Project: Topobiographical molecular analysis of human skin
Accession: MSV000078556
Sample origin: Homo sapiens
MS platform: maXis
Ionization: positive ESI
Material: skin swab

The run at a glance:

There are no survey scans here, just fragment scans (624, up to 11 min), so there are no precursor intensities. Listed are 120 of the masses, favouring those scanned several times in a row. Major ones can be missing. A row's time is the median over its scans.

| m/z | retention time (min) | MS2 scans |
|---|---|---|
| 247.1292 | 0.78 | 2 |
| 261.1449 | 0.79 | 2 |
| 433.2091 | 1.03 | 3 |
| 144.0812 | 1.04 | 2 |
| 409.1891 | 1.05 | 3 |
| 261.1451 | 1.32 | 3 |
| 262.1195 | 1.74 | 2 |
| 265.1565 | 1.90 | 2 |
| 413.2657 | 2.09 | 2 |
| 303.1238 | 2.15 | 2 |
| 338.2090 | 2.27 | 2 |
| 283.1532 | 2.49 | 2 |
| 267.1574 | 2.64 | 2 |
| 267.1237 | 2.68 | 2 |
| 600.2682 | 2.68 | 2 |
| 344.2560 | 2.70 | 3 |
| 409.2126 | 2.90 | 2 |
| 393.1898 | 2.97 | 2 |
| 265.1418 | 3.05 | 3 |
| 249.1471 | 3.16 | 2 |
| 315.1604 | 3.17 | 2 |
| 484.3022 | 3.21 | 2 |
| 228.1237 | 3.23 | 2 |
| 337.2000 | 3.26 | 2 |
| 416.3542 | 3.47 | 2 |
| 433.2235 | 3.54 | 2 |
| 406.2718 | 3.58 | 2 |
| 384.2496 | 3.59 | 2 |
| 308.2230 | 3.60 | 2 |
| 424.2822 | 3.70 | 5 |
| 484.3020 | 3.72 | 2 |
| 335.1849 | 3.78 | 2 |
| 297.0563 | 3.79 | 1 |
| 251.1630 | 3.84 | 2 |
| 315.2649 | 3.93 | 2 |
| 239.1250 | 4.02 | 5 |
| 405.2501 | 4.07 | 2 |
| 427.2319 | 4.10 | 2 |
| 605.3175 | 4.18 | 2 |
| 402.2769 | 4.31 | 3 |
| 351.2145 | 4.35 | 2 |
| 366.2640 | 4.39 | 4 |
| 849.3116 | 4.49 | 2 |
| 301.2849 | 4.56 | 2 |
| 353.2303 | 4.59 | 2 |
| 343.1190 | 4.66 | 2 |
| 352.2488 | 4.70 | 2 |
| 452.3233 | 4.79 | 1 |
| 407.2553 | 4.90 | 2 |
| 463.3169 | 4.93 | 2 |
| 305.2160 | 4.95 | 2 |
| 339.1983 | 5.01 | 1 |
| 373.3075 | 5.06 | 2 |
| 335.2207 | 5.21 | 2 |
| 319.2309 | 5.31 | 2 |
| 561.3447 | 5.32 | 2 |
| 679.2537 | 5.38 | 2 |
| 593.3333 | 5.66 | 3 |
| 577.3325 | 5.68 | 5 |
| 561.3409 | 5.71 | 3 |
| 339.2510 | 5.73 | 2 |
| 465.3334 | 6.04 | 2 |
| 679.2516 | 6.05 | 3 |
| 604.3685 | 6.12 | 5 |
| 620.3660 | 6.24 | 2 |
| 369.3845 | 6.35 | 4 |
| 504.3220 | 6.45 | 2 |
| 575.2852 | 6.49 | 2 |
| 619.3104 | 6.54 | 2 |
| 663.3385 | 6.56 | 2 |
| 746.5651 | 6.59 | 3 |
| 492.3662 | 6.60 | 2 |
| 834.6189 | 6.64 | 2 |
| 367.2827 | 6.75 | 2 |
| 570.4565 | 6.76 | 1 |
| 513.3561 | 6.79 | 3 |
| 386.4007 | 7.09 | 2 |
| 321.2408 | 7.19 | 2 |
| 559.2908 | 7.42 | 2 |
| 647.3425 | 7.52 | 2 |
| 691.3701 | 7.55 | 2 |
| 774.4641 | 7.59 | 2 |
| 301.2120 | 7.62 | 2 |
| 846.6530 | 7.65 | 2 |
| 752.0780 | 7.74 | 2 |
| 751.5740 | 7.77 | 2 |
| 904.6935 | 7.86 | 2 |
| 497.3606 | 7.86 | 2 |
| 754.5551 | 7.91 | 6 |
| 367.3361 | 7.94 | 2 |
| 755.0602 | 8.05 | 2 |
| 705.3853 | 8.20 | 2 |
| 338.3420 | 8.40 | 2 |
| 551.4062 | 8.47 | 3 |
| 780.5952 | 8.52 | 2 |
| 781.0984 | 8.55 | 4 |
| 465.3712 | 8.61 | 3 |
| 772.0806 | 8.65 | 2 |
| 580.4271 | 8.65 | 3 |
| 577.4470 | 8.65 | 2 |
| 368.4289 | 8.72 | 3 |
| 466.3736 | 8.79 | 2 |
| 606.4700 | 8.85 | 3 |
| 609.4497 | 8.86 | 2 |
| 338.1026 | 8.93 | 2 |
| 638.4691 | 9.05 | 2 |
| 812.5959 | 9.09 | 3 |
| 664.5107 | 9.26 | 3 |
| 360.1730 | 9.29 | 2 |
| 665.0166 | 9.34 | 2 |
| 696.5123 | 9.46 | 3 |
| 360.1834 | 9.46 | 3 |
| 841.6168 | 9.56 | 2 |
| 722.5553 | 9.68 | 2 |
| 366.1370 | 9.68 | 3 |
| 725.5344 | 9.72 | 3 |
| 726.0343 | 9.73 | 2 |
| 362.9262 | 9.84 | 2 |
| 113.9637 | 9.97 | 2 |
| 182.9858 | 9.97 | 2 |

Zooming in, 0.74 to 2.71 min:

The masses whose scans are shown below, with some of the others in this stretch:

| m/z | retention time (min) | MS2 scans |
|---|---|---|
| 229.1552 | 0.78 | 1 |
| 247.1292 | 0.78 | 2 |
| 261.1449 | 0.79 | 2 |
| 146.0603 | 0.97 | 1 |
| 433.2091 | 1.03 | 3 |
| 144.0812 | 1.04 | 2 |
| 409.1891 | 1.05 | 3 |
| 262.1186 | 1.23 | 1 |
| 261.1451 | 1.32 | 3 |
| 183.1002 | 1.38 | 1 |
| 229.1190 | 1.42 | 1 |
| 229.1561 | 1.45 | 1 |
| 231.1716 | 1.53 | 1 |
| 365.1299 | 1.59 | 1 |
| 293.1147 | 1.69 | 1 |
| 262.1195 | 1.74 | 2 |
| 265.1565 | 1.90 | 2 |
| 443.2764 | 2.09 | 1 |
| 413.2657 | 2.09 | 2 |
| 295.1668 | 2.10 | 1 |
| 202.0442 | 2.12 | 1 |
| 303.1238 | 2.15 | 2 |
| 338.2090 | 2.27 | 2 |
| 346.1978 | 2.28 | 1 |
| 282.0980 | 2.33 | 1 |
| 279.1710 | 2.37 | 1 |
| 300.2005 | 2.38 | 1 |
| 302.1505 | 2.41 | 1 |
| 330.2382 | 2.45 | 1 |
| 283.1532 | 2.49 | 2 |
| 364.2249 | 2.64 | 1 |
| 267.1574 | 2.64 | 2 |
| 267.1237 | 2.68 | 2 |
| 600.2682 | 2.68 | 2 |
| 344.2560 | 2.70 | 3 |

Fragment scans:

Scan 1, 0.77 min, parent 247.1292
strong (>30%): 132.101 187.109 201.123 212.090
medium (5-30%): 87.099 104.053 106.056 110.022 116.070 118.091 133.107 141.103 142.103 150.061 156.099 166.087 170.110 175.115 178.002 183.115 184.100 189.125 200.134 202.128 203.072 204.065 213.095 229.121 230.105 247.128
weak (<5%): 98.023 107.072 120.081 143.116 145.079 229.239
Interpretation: [M+H]+ of C10H18N2O5; a weak lead is aspartylleucine, CC(C)CC(NC(=O)C(N)CC(=O)O)C(=O)O or something close to it. Confidence 0.58.
Assigned peaks: 247.128 = C10H19N2O5+ (precursor); 212.090 = C10H14NO4+; 201.123 = C9H17N2O3+; 187.109 = C8H15N2O3+; 166.087 = C9H12NO2+; 156.099 = C8H14NO2+; 143.116 = C7H15N2O+; 141.103 = C7H13N2O+; 132.101 = C6H14NO2+; 120.081 = C8H10N+; 116.070 = C5H10NO2+; 110.022 = C5H4NO2+; 98.023 = C4H4NO2+

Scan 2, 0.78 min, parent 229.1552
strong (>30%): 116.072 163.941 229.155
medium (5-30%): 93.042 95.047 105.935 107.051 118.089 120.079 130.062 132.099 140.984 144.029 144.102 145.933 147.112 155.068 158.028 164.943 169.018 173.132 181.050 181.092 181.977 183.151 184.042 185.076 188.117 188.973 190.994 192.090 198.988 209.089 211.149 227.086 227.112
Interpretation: Best ion formula, uncertain: C11H21N2O3+.

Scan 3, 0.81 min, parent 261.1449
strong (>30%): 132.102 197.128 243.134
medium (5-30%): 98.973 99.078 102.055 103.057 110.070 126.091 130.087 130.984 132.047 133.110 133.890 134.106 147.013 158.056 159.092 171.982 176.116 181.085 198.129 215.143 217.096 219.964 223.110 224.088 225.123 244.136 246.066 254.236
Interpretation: Likely formula C11H20N2O5 ([M+H]+, ion C11H21N2O5+). Confidence 0.94. Class: Carboxylic acids and derivatives.
Assigned peaks: 243.134 = C11H19N2O4+; 225.123 = C11H17N2O3+; 197.128 = C10H17N2O2+; 181.085 = C10H13O3+; 159.092 = C10H11N2+; 132.102 = C6H14NO2+; 130.087 = C6H12NO2+; 126.091 = C7H12NO+; 102.055 = C4H8NO2+; 99.078 = C6H11O+
Candidates for C11H20N2O5 [M+H]+, with the chance of each: Glu-Leu, CC(C)CC(NC(=O)C(N)CCC(=O)O)C(=O)O: 34%; glutamylisoleucine, CCC(C)C(NC(=O)C(N)CCC(=O)O)C(=O)O: 5%; something else: 61%

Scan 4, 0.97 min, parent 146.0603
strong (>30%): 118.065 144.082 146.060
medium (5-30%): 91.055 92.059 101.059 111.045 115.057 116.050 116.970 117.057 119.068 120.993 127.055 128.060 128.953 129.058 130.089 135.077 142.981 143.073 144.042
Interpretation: Best ion formula, uncertain: C9H8NO+. This scan alone may not settle the call.

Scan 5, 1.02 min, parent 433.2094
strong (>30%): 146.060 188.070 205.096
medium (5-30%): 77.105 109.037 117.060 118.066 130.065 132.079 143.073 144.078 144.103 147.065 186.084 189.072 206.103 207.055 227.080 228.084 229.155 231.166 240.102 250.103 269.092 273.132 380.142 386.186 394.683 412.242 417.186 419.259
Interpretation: Likely formula C21H28N4O6 ([M+H]+, ion C21H29N4O6+). Confidence 0.91.
Assigned peaks: 250.103 = C8H16N3O6+; 240.102 = C15H14NO2+; 228.084 = C10H14NO5+; 227.080 = C13H11N2O2+; 207.055 = C13H7N2O+; 206.103 = C8H16NO5+; 205.096 = C11H13N2O2+; 188.070 = C11H10NO2+; 146.060 = C9H8NO+; 144.078 = C10H10N+; 132.079 = C9H10N+; 130.065 = C9H8N+; 118.066 = C8H8N+; 109.037 = C5H5N2O+

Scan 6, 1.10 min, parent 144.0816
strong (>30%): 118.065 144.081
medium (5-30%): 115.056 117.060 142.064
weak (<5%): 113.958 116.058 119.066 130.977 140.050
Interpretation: Ion formula C10H10N+; adduct and structure open. Confidence 0.99.
Assigned peaks: 144.081 = C10H10N+ (precursor); 118.065 = C8H8N+

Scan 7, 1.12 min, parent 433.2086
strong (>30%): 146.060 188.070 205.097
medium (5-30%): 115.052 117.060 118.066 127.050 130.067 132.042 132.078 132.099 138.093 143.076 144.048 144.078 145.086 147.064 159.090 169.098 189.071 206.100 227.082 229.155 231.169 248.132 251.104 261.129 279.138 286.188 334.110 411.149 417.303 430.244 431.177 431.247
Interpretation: Likely formula C21H28N4O6 ([M+H]+, ion C21H29N4O6+). Confidence 0.92.
Assigned peaks: 279.138 = C19H19O2+; 231.169 = C11H23N2O3+; 205.097 = C11H13N2O2+; 188.070 = C11H10NO2+; 169.098 = C8H13N2O2+; 159.090 = C10H11N2+; 146.060 = C9H8NO+; 145.086 = C7H13O3+; 127.050 = C5H7N2O2+; 115.052 = C9H7+

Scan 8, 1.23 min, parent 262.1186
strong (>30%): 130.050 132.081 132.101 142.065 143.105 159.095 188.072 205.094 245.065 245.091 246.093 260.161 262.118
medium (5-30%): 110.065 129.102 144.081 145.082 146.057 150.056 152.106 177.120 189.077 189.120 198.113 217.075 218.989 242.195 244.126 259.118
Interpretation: Best ion formula, uncertain: C13H16N3O3+.

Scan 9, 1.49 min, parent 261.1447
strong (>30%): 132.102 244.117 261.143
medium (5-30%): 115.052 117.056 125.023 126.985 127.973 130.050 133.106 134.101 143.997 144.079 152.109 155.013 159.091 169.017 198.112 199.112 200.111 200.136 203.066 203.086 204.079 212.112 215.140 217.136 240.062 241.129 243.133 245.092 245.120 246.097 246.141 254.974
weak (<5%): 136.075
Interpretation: Likely formula C11H20N2O5 ([M+H]+, ion C11H21N2O5+). Confidence 0.91. Class: Carboxylic acids and derivatives.
Assigned peaks: 261.143 = C11H21N2O5+ (precursor); 244.117 = C11H18NO5+; 243.133 = C11H19N2O4+; 215.140 = C10H19N2O3+; 203.066 = C7H11N2O5+; 198.112 = C10H16NO3+; 159.091 = C10H11N2+; 144.079 = C10H10N+; 136.075 = C8H10NO+; 132.102 = C6H14NO2+; 130.050 = C5H8NO3+; 125.023 = C6H5O3+; 115.052 = C9H7+
Candidates for C11H20N2O5 [M+H]+, with the chance of each: 2-[[(4S)-4-amino-4-carboxybutanoyl]amino]hexanoic acid, CCCCC(NC(=O)CCC(N)C(=O)O)C(=O)O: 20%; gamma-Glutamylleucine, CC(C)CC(NC(=O)CCC(N)C(=O)O)C(=O)O: 19%; gamma-Glu-Ile, CCC(C)C(NC(=O)CCC(N)C(=O)O)C(=O)O: 13%; something else: 48%

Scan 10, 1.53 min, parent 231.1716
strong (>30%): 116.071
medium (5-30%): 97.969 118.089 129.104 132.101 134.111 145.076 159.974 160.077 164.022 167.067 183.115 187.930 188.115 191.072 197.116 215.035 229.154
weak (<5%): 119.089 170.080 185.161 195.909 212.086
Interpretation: Likely formula C11H22N2O3 ([M+H]+, ion C11H23N2O3+). Confidence 0.72. Class: Carboxylic acids and derivatives.
Assigned peaks: 132.101 = C6H14NO2+; 116.071 = C5H10NO2+

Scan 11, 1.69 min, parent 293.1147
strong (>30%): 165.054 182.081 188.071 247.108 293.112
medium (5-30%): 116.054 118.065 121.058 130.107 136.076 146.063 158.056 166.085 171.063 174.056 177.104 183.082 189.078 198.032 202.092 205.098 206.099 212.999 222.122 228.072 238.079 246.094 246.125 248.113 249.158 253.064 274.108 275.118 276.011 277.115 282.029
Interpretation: Best ion formula, uncertain: C14H17N2O5+. Confidence 0.51.
Assigned peaks: 293.112 = C14H17N2O5+ (precursor); 247.108 = C13H15N2O3+; 205.098 = C11H13N2O2+; 188.071 = C11H10NO2+; 182.081 = C9H12NO3+; 174.056 = C10H8NO2+; 171.063 = C8H11O4+; 166.085 = C9H12NO2+; 165.054 = C9H9O3+; 136.076 = C8H10NO+; 121.058 = C3H9N2O3+; 118.065 = C8H8N+

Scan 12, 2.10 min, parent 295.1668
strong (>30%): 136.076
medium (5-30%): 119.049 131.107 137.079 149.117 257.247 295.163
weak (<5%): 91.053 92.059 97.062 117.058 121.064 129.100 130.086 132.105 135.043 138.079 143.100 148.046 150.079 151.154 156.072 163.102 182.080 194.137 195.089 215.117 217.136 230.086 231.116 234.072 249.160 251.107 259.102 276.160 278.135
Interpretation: Likely H-Tyr-Leu-OH, CC(C)CC(NC(=O)C(N)Cc1ccc(O)cc1)C(=O)O or a close isomer (C15H22N2O4, [M+H]+). Confidence 0.75.
Assigned peaks: 295.163 = C15H23N2O4+ (precursor); 249.160 = C14H21N2O2+; 195.089 = C13H11N2+; 149.117 = C7H17O3+; 136.076 = C8H10NO+; 131.107 = C7H15O2+; 121.064 = C8H9O+; 119.049 = C8H7O+; 91.053 = C7H7+
Candidates for C15H22N2O4 [M+H]+, with the chance of each: H-Tyr-Leu-OH, CC(C)CC(NC(=O)C(N)Cc1ccc(O)cc1)C(=O)O: 20%; H-Tyr-Ile-OH, CCC(C)C(NC(=O)C(N)Cc1ccc(O)cc1)C(=O)O: 6%; CCCCC(NC(=O)C(N)Cc1ccc(O)cc1)C(=O)O: 3%; something else: 71%

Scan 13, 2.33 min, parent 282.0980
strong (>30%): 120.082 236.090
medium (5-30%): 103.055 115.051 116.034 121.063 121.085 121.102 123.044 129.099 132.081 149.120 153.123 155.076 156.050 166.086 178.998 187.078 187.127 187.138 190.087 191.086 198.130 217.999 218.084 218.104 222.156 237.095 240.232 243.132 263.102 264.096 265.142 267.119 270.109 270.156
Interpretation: Best ion formula, uncertain: C13H16NO6+. Confidence 0.86.
Assigned peaks: 236.090 = C12H14NO4+; 190.087 = C11H12NO2+; 166.086 = C9H12NO2+; 156.050 = C3H10NO6+; 132.081 = C9H10N+; 123.044 = C7H7O2+; 121.102 = C9H13+; 121.063 = C8H9O+; 120.082 = C8H10N+; 116.034 = C4H6NO3+; 103.055 = C8H7+
Candidates for C13H15NO6 [M+H]+, with the chance of each: 2-[[2-(carboxymethoxy)acetyl]amino]-3-phenylpropanoic acid, O=C(O)COCC(=O)NC(Cc1ccccc1)C(=O)O: 6%; O=C(O)CC(O)C(=O)NC(Cc1ccccc1)C(=O)O (in silico): 5%; something else: 89%

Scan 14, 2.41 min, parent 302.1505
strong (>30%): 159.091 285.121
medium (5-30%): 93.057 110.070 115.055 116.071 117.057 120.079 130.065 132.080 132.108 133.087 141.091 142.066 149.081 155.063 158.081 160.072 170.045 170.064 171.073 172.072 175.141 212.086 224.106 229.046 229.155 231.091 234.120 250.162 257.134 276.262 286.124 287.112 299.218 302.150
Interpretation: Likely trp-pro, NC(Cc1c[nH]c2ccccc12)C(=O)N1CCCC1C(=O)O or a close isomer (C16H19N3O3, [M+H]+). Confidence 0.75.
Assigned peaks: 302.150 = C16H20N3O3+ (precursor); 285.121 = C16H17N2O3+; 234.120 = C12H16N3O2+; 231.091 = C16H11N2+; 224.106 = C15H14NO+; 172.072 = C6H10N3O3+; 160.072 = C5H10N3O3+; 159.091 = C10H11N2+; 158.081 = C7H12NO3+; 141.091 = C8H13O2+; 132.080 = C9H10N+; 130.065 = C9H8N+; 120.079 = C8H10N+; 116.071 = C5H10NO2+; 115.055 = C9H7+; 110.070 = C5H8N3+
Candidates for C16H19N3O3 [M+H]+, with the chance of each: trp-pro, NC(Cc1c[nH]c2ccccc12)C(=O)N1CCCC1C(=O)O: 43%; COC(=O)C1(NC(=O)C(N)Cc2c[nH]c3ccccc23)CC1: 5%; something else: 52%

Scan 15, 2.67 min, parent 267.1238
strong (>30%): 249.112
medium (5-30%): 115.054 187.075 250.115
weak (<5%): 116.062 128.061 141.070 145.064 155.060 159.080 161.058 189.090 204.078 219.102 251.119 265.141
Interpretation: Ion formula C14H19O5+; adduct and structure open. May be an in-source fragment. Confidence 1.00.
Assigned peaks: 249.112 = C14H17O4+; 219.102 = C13H15O3+; 189.090 = C12H13O2+; 187.075 = C12H11O2+; 115.054 = C9H7+

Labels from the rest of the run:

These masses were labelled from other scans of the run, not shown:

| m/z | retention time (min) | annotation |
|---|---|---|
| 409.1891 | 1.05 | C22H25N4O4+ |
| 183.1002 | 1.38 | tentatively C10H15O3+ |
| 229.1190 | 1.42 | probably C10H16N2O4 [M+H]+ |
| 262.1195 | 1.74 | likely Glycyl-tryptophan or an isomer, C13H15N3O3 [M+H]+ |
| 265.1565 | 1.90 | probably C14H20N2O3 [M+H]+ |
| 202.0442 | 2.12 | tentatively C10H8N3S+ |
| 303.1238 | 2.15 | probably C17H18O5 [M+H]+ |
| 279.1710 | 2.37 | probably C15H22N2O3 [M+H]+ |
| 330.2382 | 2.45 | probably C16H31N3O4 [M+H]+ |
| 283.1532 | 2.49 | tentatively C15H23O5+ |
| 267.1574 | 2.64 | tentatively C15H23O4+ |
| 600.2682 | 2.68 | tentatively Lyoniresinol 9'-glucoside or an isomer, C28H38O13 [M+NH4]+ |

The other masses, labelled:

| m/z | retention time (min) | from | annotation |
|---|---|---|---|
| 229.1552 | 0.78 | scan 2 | tentatively C11H21N2O3+ |
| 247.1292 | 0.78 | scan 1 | tentatively aspartylleucine or an isomer, C10H18N2O5 [M+H]+ |
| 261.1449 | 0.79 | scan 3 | probably C11H20N2O5 [M+H]+ |
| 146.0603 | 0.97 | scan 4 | tentatively C9H8NO+ |
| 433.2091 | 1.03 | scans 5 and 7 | probably C21H28N4O6 [M+H]+ |
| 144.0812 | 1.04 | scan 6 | C10H10N+ |
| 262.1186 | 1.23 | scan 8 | tentatively C13H16N3O3+ |
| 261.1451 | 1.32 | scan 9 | probably C11H20N2O5 [M+H]+ |
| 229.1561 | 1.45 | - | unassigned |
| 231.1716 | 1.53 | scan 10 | probably C11H22N2O3 [M+H]+ |
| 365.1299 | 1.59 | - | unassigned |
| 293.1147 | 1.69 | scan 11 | tentatively C14H17N2O5+ |
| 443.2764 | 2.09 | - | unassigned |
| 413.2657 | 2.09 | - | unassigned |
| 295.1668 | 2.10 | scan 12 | likely H-Tyr-Leu-OH or an isomer, C15H22N2O4 [M+H]+ |
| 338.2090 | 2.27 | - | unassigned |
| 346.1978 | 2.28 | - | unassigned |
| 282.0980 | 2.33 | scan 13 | tentatively C13H16NO6+ |
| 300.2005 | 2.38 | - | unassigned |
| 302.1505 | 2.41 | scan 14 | likely trp-pro or an isomer, C16H19N3O3 [M+H]+ |
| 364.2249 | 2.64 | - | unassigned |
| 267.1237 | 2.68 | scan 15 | C14H19O5+ |
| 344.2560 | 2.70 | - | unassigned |